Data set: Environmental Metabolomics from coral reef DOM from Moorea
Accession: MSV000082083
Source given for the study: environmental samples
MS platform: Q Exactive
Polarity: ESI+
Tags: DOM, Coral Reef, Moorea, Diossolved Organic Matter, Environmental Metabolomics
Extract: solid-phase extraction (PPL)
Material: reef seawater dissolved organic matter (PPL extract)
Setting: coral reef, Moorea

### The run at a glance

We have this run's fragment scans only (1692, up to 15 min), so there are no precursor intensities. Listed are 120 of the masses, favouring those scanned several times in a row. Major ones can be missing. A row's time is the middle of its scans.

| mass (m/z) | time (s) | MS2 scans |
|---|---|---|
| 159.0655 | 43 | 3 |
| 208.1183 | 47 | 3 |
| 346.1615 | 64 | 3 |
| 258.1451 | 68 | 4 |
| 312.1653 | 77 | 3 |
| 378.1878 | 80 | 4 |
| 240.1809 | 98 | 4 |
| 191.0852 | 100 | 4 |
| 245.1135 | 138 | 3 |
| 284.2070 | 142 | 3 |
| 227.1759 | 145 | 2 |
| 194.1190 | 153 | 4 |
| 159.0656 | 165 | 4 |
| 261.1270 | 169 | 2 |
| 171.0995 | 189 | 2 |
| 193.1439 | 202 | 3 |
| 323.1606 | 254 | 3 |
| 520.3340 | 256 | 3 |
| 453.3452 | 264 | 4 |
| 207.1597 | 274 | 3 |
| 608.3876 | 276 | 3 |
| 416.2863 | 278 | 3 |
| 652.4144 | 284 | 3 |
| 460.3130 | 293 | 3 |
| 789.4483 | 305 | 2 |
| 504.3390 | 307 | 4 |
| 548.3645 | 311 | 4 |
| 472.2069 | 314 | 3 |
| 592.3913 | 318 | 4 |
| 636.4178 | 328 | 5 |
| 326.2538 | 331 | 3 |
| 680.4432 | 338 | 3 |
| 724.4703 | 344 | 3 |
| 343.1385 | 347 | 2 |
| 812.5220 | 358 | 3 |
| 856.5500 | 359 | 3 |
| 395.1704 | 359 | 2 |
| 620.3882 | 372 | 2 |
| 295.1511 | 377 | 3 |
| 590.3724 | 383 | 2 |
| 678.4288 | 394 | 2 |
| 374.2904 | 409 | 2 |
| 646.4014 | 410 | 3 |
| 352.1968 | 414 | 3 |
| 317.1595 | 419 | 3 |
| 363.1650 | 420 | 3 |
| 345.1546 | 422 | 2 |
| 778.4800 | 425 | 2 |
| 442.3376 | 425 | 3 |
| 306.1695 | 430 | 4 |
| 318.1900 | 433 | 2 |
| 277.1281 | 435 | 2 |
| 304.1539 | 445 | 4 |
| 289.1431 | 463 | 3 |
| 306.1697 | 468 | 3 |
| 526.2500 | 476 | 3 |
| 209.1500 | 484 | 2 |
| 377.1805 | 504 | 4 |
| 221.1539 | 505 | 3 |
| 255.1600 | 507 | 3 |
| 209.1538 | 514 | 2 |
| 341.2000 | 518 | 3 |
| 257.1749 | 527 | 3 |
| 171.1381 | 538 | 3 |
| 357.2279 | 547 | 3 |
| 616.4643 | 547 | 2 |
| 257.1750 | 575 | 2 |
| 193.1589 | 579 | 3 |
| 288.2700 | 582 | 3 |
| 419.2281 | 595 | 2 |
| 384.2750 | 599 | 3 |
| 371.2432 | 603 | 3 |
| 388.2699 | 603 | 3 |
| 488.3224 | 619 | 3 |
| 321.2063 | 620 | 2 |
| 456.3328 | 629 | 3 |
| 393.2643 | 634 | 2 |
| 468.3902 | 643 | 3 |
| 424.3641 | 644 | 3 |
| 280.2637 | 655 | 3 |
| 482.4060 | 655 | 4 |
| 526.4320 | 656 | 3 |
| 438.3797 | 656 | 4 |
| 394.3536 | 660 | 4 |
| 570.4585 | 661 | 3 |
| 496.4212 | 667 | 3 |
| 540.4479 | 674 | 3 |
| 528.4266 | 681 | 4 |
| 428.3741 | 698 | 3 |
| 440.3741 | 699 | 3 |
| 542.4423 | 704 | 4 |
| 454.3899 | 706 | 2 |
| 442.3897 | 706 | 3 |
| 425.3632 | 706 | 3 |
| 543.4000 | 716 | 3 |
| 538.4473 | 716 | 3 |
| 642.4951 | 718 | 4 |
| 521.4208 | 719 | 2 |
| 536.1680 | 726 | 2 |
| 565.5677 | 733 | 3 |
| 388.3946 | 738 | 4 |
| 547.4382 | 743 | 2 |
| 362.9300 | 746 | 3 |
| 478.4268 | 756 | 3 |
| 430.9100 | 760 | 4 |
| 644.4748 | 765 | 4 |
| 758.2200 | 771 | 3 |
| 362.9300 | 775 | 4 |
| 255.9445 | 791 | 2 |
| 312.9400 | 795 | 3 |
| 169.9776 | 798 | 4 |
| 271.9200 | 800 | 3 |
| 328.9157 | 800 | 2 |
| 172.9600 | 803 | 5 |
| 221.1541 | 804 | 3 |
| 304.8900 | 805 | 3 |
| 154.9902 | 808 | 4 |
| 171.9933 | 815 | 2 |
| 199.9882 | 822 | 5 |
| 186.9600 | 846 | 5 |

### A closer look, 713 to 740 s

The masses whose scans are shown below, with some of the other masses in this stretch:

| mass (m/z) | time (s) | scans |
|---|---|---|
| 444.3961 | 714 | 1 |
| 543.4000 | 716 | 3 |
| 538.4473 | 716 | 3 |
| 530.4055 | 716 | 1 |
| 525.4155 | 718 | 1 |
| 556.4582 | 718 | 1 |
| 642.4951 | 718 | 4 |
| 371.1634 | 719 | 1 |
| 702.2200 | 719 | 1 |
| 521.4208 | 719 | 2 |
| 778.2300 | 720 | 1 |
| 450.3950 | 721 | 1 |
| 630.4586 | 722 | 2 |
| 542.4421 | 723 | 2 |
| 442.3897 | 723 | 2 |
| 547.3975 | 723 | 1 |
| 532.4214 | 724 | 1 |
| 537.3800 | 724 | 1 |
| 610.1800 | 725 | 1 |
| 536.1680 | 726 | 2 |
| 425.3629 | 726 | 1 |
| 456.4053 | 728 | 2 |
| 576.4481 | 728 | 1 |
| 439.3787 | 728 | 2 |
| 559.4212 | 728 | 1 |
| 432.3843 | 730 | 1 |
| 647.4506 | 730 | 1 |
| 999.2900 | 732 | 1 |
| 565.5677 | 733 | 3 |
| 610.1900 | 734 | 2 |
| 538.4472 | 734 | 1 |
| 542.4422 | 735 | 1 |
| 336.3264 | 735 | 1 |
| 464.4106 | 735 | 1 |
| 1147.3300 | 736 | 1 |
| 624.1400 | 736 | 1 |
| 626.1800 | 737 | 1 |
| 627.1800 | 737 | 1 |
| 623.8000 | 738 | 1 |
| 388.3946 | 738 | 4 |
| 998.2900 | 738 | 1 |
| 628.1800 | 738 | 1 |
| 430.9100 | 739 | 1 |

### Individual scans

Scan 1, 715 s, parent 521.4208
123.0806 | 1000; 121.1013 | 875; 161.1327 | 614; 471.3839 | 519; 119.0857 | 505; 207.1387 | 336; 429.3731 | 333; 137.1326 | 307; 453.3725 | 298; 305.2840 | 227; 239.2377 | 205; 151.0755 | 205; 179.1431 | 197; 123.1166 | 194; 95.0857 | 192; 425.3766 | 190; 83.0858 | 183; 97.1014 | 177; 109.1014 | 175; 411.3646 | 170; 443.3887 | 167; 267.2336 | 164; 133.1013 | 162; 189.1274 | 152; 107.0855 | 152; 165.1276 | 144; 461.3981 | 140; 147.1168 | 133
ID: C32H57O5+; most likely C32H56O5 as [M+H]+. No structure assigned. (p = 0.85).
Peak assignments: m/z 471.3839 C31H51O3+ | m/z 461.3981 C30H53O3+ loss of C2H4O2 | m/z 453.3725 C31H49O2+ | m/z 443.3887 C30H51O2+ loss of C2H6O3 | m/z 429.3731 C29H49O2+ loss of C3H8O3 | m/z 425.3766 C30H49O+ | m/z 411.3646 C29H47O+ | m/z 305.2840 C21H37O+ | m/z 267.2336 C17H31O2+ | m/z 239.2377 C16H31O+ | m/z 207.1387 C13H19O2+ | m/z 189.1274 C13H17O+ | m/z 179.1431 C12H19O+ | m/z 165.1276 C11H17O+ | m/z 161.1327 C12H17+ | m/z 151.0755 C9H11O2+ | m/z 147.1168 C11H15+ | m/z 137.1326 C10H17+ | m/z 133.1013 C10H13+ | m/z 123.1166 C9H15+ | m/z 123.0806 C8H11O+ | m/z 121.1013 C9H13+ | m/z 119.0857 C9H11+ | m/z 109.1014 C8H13+ | m/z 107.0855 C8H11+ | m/z 97.1014 C7H13+ | m/z 95.0857 C7H11+ | m/z 83.0858 C6H11+

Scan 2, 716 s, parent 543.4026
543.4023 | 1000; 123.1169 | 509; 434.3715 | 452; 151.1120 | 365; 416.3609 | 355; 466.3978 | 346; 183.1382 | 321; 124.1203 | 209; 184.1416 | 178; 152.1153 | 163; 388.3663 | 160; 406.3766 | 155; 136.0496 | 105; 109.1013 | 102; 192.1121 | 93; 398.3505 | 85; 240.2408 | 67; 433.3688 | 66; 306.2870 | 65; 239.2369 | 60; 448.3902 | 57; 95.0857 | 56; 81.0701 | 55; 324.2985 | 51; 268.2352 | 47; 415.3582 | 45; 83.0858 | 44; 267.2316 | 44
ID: Comes out with scan 1, and the two masses fit one molecule, C32H56O5, as [M+H]+ there and [M+Na]+ here. The ion is then C32H56NaO5+.
Peak assignments: m/z 543.4023 precursor | m/z 415.3582 C28H47O2+ | m/z 239.2369 C16H31O+ | m/z 183.1382 C11H19O2+ | m/z 151.1120 C10H15O+ | m/z 123.1169 C9H15+ | m/z 109.1013 C8H13+ | m/z 95.0857 C7H11+ | m/z 83.0858 C6H11+ | m/z 81.0701 C6H9+

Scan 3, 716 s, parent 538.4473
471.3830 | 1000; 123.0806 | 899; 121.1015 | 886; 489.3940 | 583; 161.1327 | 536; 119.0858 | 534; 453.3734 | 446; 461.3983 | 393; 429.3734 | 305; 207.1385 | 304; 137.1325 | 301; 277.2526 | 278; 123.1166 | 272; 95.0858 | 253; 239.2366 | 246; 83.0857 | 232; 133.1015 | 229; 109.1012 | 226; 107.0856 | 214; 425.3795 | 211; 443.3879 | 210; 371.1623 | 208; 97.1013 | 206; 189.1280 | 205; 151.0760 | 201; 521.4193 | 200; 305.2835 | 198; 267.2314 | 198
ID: Elutes with scan 1, and together they fit one molecule, C32H56O5, as [M+H]+ there and [M+NH4]+ here. The ion is then C32H60NO5+.
Peak assignments: m/z 521.4193 C32H57O5+ loss of NH3 | m/z 489.3940 C31H53O4+ | m/z 471.3830 C31H51O3+ | m/z 461.3983 C30H53O3+ loss of C2H7NO2 | m/z 453.3734 C31H49O2+ | m/z 443.3879 C30H51O2+ | m/z 429.3734 C29H49O2+ | m/z 425.3795 C30H49O+ | m/z 305.2835 C21H37O+ | m/z 277.2526 C19H33O+ | m/z 267.2314 C17H31O2+ | m/z 239.2366 C16H31O+ | m/z 207.1385 C13H19O2+ | m/z 189.1280 C13H17O+ | m/z 161.1327 C12H17+ | m/z 151.0760 C9H11O2+ | m/z 137.1325 C10H17+ | m/z 133.1015 C10H13+ | m/z 123.1166 C9H15+ | m/z 123.0806 C8H11O+ | m/z 121.1015 C9H13+ | m/z 119.0858 C9H11+ | m/z 109.1012 C8H13+ | m/z 107.0856 C8H11+ | m/z 97.1013 C7H13+ | m/z 95.0858 C7H11+ | m/z 83.0857 C6H11+

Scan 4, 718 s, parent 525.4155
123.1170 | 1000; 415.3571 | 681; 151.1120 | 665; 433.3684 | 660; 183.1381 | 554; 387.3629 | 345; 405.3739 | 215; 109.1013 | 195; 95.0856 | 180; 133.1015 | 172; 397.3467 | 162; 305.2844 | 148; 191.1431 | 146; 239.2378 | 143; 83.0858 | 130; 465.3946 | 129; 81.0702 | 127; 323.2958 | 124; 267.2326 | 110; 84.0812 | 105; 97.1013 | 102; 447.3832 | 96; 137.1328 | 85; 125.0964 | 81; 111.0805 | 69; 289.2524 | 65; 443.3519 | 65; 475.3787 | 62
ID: Neutral losses: C2H4O2 to 465.3946. Small ions: 137.1328 C10H17+, 133.1015 C10H13+, 123.1170 C9H15+, 109.1013 C8H13+, 97.1013 C7H13+, 95.0856 C7H11+, 84.0812 C5H10N+, 83.0858 C6H11+, 81.0702 C6H9+. No formula scored well. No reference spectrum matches.

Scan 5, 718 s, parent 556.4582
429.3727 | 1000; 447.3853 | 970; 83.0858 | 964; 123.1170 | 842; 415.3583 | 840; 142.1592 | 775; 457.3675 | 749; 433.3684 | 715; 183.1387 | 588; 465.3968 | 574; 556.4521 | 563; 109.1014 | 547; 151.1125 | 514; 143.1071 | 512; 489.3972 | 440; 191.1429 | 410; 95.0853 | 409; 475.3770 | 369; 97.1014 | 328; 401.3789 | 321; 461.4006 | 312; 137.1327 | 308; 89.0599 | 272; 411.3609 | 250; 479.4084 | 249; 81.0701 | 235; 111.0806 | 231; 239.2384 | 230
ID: Neutral losses: C3H9NO2 to 465.3968. Small ions: 151.1125 C10H15O+, 142.1592 C9H20N+, 137.1327 C10H17+, 123.1170 C9H15+, 109.1014 C8H13+, 97.1014 C7H13+, 95.0853 C7H11+, 89.0599 C4H9O2+, 83.0858 C6H11+, 81.0701 C6H9+. No formula scored well. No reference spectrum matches.

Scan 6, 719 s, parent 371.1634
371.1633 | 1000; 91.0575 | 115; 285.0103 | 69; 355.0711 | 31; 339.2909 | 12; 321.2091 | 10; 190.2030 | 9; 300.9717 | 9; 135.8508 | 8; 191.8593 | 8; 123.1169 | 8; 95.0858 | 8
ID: Likely siloxane background ion. (p = 0.95)

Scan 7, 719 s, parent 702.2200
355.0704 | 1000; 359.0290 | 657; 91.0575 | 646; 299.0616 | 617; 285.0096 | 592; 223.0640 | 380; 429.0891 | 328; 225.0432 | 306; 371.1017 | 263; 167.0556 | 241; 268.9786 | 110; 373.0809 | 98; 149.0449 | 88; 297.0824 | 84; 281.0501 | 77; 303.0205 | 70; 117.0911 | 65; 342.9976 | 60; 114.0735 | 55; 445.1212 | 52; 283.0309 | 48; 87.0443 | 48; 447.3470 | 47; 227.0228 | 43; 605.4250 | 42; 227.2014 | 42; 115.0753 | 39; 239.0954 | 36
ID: Likely siloxane background ion. (p = 0.95)

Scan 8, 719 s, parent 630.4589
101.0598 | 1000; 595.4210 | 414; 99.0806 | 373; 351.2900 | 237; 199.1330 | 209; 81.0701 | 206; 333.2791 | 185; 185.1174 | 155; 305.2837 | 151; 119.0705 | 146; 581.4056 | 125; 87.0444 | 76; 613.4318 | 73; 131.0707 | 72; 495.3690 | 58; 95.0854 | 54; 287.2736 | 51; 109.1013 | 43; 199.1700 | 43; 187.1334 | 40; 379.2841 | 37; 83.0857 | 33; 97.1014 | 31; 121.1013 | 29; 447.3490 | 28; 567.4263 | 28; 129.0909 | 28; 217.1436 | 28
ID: C34H64NO9+; most likely C34H60O9 as [M+NH4]+. No structure assigned. (p = 0.97).
Peak assignments: m/z 613.4318 C34H61O9+ loss of NH3 | m/z 595.4210 C34H59O8+ loss of H2O + NH3 | m/z 581.4056 C33H57O8+ | m/z 495.3690 C29H51O6+ | m/z 351.2900 C22H39O3+ | m/z 333.2791 C22H37O2+ | m/z 305.2837 C21H37O+ | m/z 287.2736 C21H35+ | m/z 199.1700 C12H23O2+ | m/z 199.1330 C11H19O3+ | m/z 185.1174 C10H17O3+ | m/z 131.0707 C6H11O3+ | m/z 119.0705 C5H11O3+ | m/z 109.1013 C8H13+ | m/z 101.0598 C5H9O2+ | m/z 99.0806 C6H11O+ | m/z 95.0854 C7H11+ | m/z 87.0444 C4H7O2+ | m/z 81.0701 C6H9+

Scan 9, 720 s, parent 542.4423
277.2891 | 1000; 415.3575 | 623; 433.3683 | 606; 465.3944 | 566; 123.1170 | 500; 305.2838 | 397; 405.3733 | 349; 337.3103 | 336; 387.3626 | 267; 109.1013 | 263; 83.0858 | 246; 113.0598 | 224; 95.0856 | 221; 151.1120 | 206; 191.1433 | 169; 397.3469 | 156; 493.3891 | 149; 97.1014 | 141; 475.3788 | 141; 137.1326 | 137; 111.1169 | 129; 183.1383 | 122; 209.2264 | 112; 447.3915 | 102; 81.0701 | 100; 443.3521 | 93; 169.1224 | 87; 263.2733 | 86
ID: C31H60NO6+; most likely C31H56O6 as [M+NH4]+. No structure assigned. (p = 0.99). Likely class: Fatty Acyls.
Peak assignments: m/z 493.3891 C30H53O5+ | m/z 475.3788 C30H51O4+ | m/z 465.3944 C29H53O4+ loss of C2H7NO2 | m/z 443.3521 C29H47O3+ | m/z 433.3683 C28H49O3+ | m/z 415.3575 C28H47O2+ | m/z 405.3733 C27H49O2+ | m/z 397.3469 C28H45O+ | m/z 337.3103 C22H41O2+ | m/z 305.2838 C21H37O+ | m/z 277.2891 C20H37+ | m/z 263.2733 C19H35+ | m/z 209.2264 C15H29+ | m/z 191.1433 C13H19O+ | m/z 183.1383 C11H19O2+ | m/z 169.1224 C10H17O2+ | m/z 151.1120 C10H15O+ | m/z 137.1326 C10H17+ | m/z 123.1170 C9H15+ | m/z 113.0598 C6H9O2+ | m/z 111.1169 C8H15+ | m/z 109.1013 C8H13+ | m/z 97.1014 C7H13+ | m/z 95.0856 C7H11+ | m/z 83.0858 C6H11+ | m/z 81.0701 C6H9+

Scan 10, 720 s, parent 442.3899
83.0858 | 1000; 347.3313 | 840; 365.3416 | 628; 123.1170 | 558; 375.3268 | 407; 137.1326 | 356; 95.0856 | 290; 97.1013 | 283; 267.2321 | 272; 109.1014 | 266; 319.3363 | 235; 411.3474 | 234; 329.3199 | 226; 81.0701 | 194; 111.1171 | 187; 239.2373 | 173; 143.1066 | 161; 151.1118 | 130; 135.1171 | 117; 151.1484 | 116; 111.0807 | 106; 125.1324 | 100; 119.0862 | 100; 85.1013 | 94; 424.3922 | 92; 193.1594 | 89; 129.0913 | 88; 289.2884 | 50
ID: Ion formula C26H52NO4+; adduct and structure open. (p = 1.00).
Peak assignments: m/z 411.3474 C25H47O4+ loss of CH5N | m/z 375.3268 C25H43O2+ | m/z 365.3416 C24H45O2+ loss of C2H7NO2 | m/z 347.3313 C24H43O+ | m/z 329.3199 C24H41+ | m/z 319.3363 C23H43+ | m/z 267.2321 C17H31O2+ | m/z 239.2373 C16H31O+ | m/z 193.1594 C13H21O+ | m/z 151.1484 C11H19+ | m/z 151.1118 C10H15O+ | m/z 143.1066 C8H15O2+ | m/z 137.1326 C10H17+ | m/z 135.1171 C10H15+ | m/z 129.0913 C7H13O2+ | m/z 125.1324 C9H17+ | m/z 123.1170 C9H15+ | m/z 119.0862 C9H11+ | m/z 111.1171 C8H15+ | m/z 111.0807 C7H11O+ | m/z 109.1014 C8H13+ | m/z 97.1013 C7H13+ | m/z 95.0856 C7H11+ | m/z 85.1013 C6H13+ | m/z 83.0858 C6H11+ | m/z 81.0701 C6H9+

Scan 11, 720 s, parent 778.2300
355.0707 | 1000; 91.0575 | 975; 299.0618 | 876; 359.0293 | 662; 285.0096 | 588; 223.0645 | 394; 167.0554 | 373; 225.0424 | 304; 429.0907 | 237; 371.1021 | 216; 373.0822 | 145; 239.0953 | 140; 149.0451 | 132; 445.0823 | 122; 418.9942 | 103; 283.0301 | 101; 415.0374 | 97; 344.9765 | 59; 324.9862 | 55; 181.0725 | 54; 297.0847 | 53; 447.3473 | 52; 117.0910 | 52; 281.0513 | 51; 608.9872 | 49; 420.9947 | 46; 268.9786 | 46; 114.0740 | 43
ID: Likely siloxane background ion. (p = 0.95)

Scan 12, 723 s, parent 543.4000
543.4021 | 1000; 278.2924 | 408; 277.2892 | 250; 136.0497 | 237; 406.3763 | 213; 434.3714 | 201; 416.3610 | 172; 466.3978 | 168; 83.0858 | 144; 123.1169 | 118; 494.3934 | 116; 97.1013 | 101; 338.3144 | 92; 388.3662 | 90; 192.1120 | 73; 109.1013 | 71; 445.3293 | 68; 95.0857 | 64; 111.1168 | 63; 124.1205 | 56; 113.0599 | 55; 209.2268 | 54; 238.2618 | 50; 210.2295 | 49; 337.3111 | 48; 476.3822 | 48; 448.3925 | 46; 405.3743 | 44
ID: Comes out with scan 1, and together they fit one molecule, C32H56O5, as [M+H]+ there and [M+Na]+ here. The ion is then C32H56NaO5+.
Peak assignments: m/z 543.4021 precursor | m/z 448.3925 C29H52O3+• | m/z 405.3743 C27H49O2+ | m/z 337.3111 C22H41O2+ | m/z 277.2892 C20H37+ | m/z 209.2268 C15H29+ | m/z 123.1169 C9H15+ | m/z 113.0599 C6H9O2+ | m/z 111.1168 C8H15+ | m/z 109.1013 C8H13+ | m/z 97.1013 C7H13+ | m/z 95.0857 C7H11+ | m/z 83.0858 C6H11+

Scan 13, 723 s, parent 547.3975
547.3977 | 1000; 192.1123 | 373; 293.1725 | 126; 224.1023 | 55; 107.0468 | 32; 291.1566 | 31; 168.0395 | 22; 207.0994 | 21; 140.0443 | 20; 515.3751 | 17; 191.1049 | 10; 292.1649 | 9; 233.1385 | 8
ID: Appears at about the same time as scan 9, and the two masses fit one molecule, C31H56O6, as [M+NH4]+ there and [M+Na]+ here. That would make the ion C31H56NaO6+.
Peak assignments: m/z 547.3977 precursor | m/z 515.3751 C30H52NaO5+ loss of CH4O | m/z 293.1725 C15H26NaO4+ | m/z 291.1566 C15H24NaO4+ | m/z 207.0994 C10H16NaO3+ | m/z 107.0468 C5H8NaO+

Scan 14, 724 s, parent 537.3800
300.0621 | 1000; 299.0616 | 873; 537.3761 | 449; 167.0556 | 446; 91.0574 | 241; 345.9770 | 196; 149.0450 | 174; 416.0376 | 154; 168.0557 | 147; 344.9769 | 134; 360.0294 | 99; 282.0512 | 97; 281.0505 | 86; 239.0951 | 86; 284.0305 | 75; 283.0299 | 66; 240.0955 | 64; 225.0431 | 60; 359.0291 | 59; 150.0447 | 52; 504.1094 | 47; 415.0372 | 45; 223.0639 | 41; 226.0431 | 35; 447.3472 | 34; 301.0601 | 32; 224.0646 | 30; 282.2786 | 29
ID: Likely siloxane background ion. (p = 0.95)

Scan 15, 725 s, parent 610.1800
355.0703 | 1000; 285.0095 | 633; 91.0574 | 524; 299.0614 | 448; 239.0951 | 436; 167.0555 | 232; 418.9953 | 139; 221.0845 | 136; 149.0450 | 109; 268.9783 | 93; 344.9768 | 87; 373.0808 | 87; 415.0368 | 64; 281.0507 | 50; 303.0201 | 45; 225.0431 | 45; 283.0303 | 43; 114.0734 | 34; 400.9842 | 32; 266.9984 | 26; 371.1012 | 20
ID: Likely siloxane background ion. (p = 0.95)

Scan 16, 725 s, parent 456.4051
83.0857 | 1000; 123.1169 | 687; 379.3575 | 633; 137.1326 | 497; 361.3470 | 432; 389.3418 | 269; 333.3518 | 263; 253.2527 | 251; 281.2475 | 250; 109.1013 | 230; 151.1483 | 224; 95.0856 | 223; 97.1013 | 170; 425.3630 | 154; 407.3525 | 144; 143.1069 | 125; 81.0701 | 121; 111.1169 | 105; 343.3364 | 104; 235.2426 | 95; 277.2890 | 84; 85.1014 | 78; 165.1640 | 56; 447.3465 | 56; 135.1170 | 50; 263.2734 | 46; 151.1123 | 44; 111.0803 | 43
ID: Ion formula C27H54NO4+; adduct and structure open. (p = 0.99).
Peak assignments: m/z 425.3630 C26H49O4+ loss of CH5N | m/z 407.3525 C26H47O3+ | m/z 389.3418 C26H45O2+ | m/z 379.3575 C25H47O2+ loss of C2H7NO2 | m/z 361.3470 C25H45O+ | m/z 343.3364 C25H43+ | m/z 333.3518 C24H45+ | m/z 281.2475 C18H33O2+ | m/z 277.2890 C20H37+ | m/z 263.2734 C19H35+ | m/z 253.2527 C17H33O+ | m/z 235.2426 C17H31+ | m/z 165.1640 C12H21+ | m/z 151.1483 C11H19+ | m/z 151.1123 C10H15O+ | m/z 143.1069 C8H15O2+ | m/z 137.1326 C10H17+ | m/z 135.1170 C10H15+ | m/z 123.1169 C9H15+ | m/z 111.1169 C8H15+ | m/z 111.0803 C7H11O+ | m/z 109.1013 C8H13+ | m/z 97.1013 C7H13+ | m/z 95.0856 C7H11+ | m/z 85.1014 C6H13+ | m/z 83.0857 C6H11+ | m/z 81.0701 C6H9+

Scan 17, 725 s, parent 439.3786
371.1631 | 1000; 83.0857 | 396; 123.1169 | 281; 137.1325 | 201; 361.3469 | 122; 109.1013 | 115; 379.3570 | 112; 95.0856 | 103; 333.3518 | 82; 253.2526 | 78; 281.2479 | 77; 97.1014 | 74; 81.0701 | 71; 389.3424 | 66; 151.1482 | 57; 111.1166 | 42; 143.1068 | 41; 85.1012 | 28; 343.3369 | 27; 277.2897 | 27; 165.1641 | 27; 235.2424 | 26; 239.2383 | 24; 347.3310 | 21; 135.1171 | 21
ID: Best ion formula, uncertain: C27H51O4+. (p = 0.67).
Peak assignments: m/z 389.3424 C26H45O2+ | m/z 379.3570 C25H47O2+ loss of C2H4O2 | m/z 361.3469 C25H45O+ loss of C2H6O3 | m/z 333.3518 C24H45+ | m/z 281.2479 C18H33O2+ | m/z 253.2526 C17H33O+ | m/z 151.1482 C11H19+ | m/z 143.1068 C8H15O2+ | m/z 137.1325 C10H17+ | m/z 123.1169 C9H15+ | m/z 111.1166 C8H15+ | m/z 109.1013 C8H13+ | m/z 97.1014 C7H13+ | m/z 95.0856 C7H11+ | m/z 83.0857 C6H11+ | m/z 81.0701 C6H9+

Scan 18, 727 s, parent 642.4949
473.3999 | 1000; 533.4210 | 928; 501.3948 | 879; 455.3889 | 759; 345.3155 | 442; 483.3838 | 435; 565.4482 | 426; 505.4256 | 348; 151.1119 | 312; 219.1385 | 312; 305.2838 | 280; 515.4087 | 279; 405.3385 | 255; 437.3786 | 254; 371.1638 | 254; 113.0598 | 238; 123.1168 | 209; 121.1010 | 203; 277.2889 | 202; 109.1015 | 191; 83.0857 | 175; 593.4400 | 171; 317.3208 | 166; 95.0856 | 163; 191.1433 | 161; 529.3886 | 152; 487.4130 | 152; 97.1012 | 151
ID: C36H68NO8+; most likely C36H64O8 as [M+NH4]+. No structure assigned. (p = 0.85).
Peak assignments: m/z 593.4400 C35H61O7+ | m/z 565.4482 C34H61O6+ loss of C2H7NO2 | m/z 533.4210 C33H57O5+ | m/z 529.3886 C33H53O5+ | m/z 515.4087 C33H55O4+ | m/z 505.4256 C32H57O4+ | m/z 405.3385 C26H45O3+ | m/z 345.3155 C24H41O+ | m/z 317.3208 C23H41+ | m/z 305.2838 C21H37O+ | m/z 277.2889 C20H37+ | m/z 219.1385 C14H19O2+ | m/z 191.1433 C13H19O+ | m/z 151.1119 C10H15O+ | m/z 123.1168 C9H15+ | m/z 121.1010 C9H13+ | m/z 113.0598 C6H9O2+ | m/z 109.1015 C8H13+ | m/z 97.1012 C7H13+ | m/z 95.0856 C7H11+ | m/z 83.0857 C6H11+

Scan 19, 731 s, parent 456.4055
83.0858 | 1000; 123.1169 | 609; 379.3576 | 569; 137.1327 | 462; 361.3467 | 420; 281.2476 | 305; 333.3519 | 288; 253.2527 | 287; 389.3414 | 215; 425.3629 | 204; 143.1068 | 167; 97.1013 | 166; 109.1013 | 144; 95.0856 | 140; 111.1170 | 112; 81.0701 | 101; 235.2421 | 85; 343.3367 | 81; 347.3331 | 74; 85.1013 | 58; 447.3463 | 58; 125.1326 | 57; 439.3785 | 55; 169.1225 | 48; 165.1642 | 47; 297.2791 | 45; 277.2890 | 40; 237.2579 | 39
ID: Ion formula C27H54NO4+; adduct and structure open. (p = 0.99).
Peak assignments: m/z 439.3785 C27H51O4+ loss of NH3 | m/z 425.3629 C26H49O4+ loss of CH5N | m/z 389.3414 C26H45O2+ | m/z 379.3576 C25H47O2+ loss of C2H7NO2 | m/z 361.3467 C25H45O+ | m/z 347.3331 C24H43O+ | m/z 343.3367 C25H43+ | m/z 333.3519 C24H45+ | m/z 297.2791 C19H37O2+ | m/z 281.2476 C18H33O2+ | m/z 277.2890 C20H37+ | m/z 253.2527 C17H33O+ | m/z 235.2421 C17H31+ | m/z 169.1225 C10H17O2+ | m/z 165.1642 C12H21+ | m/z 143.1068 C8H15O2+ | m/z 137.1327 C10H17+ | m/z 125.1326 C9H17+ | m/z 123.1169 C9H15+ | m/z 111.1170 C8H15+ | m/z 109.1013 C8H13+ | m/z 97.1013 C7H13+ | m/z 95.0856 C7H11+ | m/z 85.1013 C6H13+ | m/z 83.0858 C6H11+ | m/z 81.0701 C6H9+

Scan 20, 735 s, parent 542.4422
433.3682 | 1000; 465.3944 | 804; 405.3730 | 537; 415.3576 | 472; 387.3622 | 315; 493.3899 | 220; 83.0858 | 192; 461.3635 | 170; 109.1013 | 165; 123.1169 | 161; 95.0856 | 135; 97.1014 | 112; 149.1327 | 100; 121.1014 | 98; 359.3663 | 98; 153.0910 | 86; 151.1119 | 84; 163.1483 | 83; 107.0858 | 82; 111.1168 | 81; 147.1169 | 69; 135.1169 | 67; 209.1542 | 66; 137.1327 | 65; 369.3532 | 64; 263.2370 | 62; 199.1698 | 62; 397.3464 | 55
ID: C31H60NO6+; most likely C31H56O6 as [M+NH4]+. No structure assigned. (p = 0.95).
Peak assignments: m/z 493.3899 C30H53O5+ | m/z 465.3944 C29H53O4+ loss of C2H7NO2 | m/z 461.3635 C29H49O4+ | m/z 433.3682 C28H49O3+ | m/z 415.3576 C28H47O2+ | m/z 405.3730 C27H49O2+ | m/z 397.3464 C28H45O+ | m/z 359.3663 C26H47+ | m/z 263.2370 C18H31O+ | m/z 209.1542 C13H21O2+ | m/z 199.1698 C12H23O2+ | m/z 163.1483 C12H19+ | m/z 153.0910 C9H13O2+ | m/z 151.1119 C10H15O+ | m/z 149.1327 C11H17+ | m/z 147.1169 C11H15+ | m/z 137.1327 C10H17+ | m/z 135.1169 C10H15+ | m/z 123.1169 C9H15+ | m/z 121.1014 C9H13+ | m/z 111.1168 C8H15+ | m/z 109.1013 C8H13+ | m/z 107.0858 C8H11+ | m/z 97.1014 C7H13+ | m/z 95.0856 C7H11+ | m/z 83.0858 C6H11+

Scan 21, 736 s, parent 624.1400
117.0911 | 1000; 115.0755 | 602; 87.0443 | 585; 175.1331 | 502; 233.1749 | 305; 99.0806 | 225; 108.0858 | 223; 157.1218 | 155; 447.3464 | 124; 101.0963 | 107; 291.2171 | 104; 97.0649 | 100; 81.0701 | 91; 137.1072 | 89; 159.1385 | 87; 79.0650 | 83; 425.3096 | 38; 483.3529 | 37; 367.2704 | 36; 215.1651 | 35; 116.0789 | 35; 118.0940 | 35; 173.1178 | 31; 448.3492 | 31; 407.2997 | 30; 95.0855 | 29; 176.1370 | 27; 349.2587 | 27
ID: Small ions: 137.1072 C8H13N2+, 87.0443 C4H7O2+, 81.0701 C6H9+. No formula scored well. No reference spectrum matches.

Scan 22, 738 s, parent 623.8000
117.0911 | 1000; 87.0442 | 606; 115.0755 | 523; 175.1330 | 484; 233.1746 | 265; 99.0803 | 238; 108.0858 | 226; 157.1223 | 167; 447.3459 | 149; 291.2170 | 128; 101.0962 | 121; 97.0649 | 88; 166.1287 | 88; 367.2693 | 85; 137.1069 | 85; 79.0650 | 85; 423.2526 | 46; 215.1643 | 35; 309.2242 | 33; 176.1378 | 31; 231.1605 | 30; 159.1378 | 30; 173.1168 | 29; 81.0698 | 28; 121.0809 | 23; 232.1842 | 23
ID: Small ions: 137.1069 C8H13N2+, 87.0442 C4H7O2+. No formula scored well. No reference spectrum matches.

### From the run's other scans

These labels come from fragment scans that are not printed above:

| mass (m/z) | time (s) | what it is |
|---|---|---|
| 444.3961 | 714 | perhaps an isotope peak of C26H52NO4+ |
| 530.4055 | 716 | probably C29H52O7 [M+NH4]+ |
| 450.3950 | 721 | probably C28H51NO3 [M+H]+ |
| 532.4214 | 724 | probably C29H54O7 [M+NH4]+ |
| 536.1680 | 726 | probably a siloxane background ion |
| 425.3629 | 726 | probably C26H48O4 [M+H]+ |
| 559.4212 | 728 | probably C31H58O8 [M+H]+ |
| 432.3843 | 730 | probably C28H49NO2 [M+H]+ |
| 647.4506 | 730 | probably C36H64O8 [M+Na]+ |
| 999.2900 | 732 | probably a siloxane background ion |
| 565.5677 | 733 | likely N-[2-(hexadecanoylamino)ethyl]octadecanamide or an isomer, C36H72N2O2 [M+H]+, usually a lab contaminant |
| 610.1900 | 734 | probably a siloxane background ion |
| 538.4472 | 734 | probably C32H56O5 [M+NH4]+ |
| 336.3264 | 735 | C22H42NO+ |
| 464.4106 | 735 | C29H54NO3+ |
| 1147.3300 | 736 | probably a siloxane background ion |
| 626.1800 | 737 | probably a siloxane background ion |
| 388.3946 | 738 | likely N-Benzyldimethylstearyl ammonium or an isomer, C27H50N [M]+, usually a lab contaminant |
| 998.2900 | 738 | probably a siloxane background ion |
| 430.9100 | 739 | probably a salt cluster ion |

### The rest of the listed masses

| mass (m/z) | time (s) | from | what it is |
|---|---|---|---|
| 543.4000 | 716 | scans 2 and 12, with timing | probably [M+Na]+ of the molecule that gives 521.4208 (C32H56O5) |
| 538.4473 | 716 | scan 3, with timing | probably [M+NH4]+ of the molecule that gives 521.4208 (C32H56O5) |
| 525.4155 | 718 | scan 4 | unknown |
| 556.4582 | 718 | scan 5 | unknown |
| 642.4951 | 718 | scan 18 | probably C36H64O8 [M+NH4]+ |
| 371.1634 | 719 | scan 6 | probably a siloxane background ion |
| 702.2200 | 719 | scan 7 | probably a siloxane background ion |
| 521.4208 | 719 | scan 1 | probably C32H56O5 [M+H]+ |
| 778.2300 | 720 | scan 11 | probably a siloxane background ion |
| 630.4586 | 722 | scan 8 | probably C34H60O9 [M+NH4]+ |
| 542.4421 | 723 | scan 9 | probably C31H56O6 [M+NH4]+ |
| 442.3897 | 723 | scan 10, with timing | probably [M+NH4]+ of the molecule that gives 425.3629 (C26H48O4) |
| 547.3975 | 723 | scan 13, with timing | probably [M+Na]+ of the molecule that gives 542.4421 (C31H56O6) |
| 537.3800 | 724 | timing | probably [M+Na]+ of the molecule that gives 532.4214 (C29H54O7) |
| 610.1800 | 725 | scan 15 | probably a siloxane background ion |
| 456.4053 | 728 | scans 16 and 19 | C27H54NO4+ |
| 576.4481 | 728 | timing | probably [M+NH4]+ of the molecule that gives 559.4212 (C31H58O8) |
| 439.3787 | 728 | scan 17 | tentatively C27H51O4+ |
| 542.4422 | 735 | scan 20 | probably C31H56O6 [M+NH4]+ |
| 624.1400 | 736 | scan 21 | unknown |
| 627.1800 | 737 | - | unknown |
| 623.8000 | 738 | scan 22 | unknown |
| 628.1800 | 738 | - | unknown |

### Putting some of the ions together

- At 719 s, 3 masses probably come from one molecule, C32H56O5: 521.4208 [M+H]+, 543.4000 [M+Na]+ and 538.4473 [M+NH4]+.
- At 723 s, 2 masses probably come from one molecule, C31H56O6: 542.4421 [M+NH4]+ and 547.3975 [M+Na]+.
- At 724 s, 2 masses probably come from one molecule, C29H54O7: 532.4214 [M+NH4]+ and 537.3800 [M+Na]+.
- At 726 s, 2 masses probably come from one molecule, C26H48O4: 425.3629 [M+H]+ and 442.3897 [M+NH4]+.
- At 728 s, 2 masses probably come from one molecule, C31H58O8: 559.4212 [M+H]+ and 576.4481 [M+NH4]+.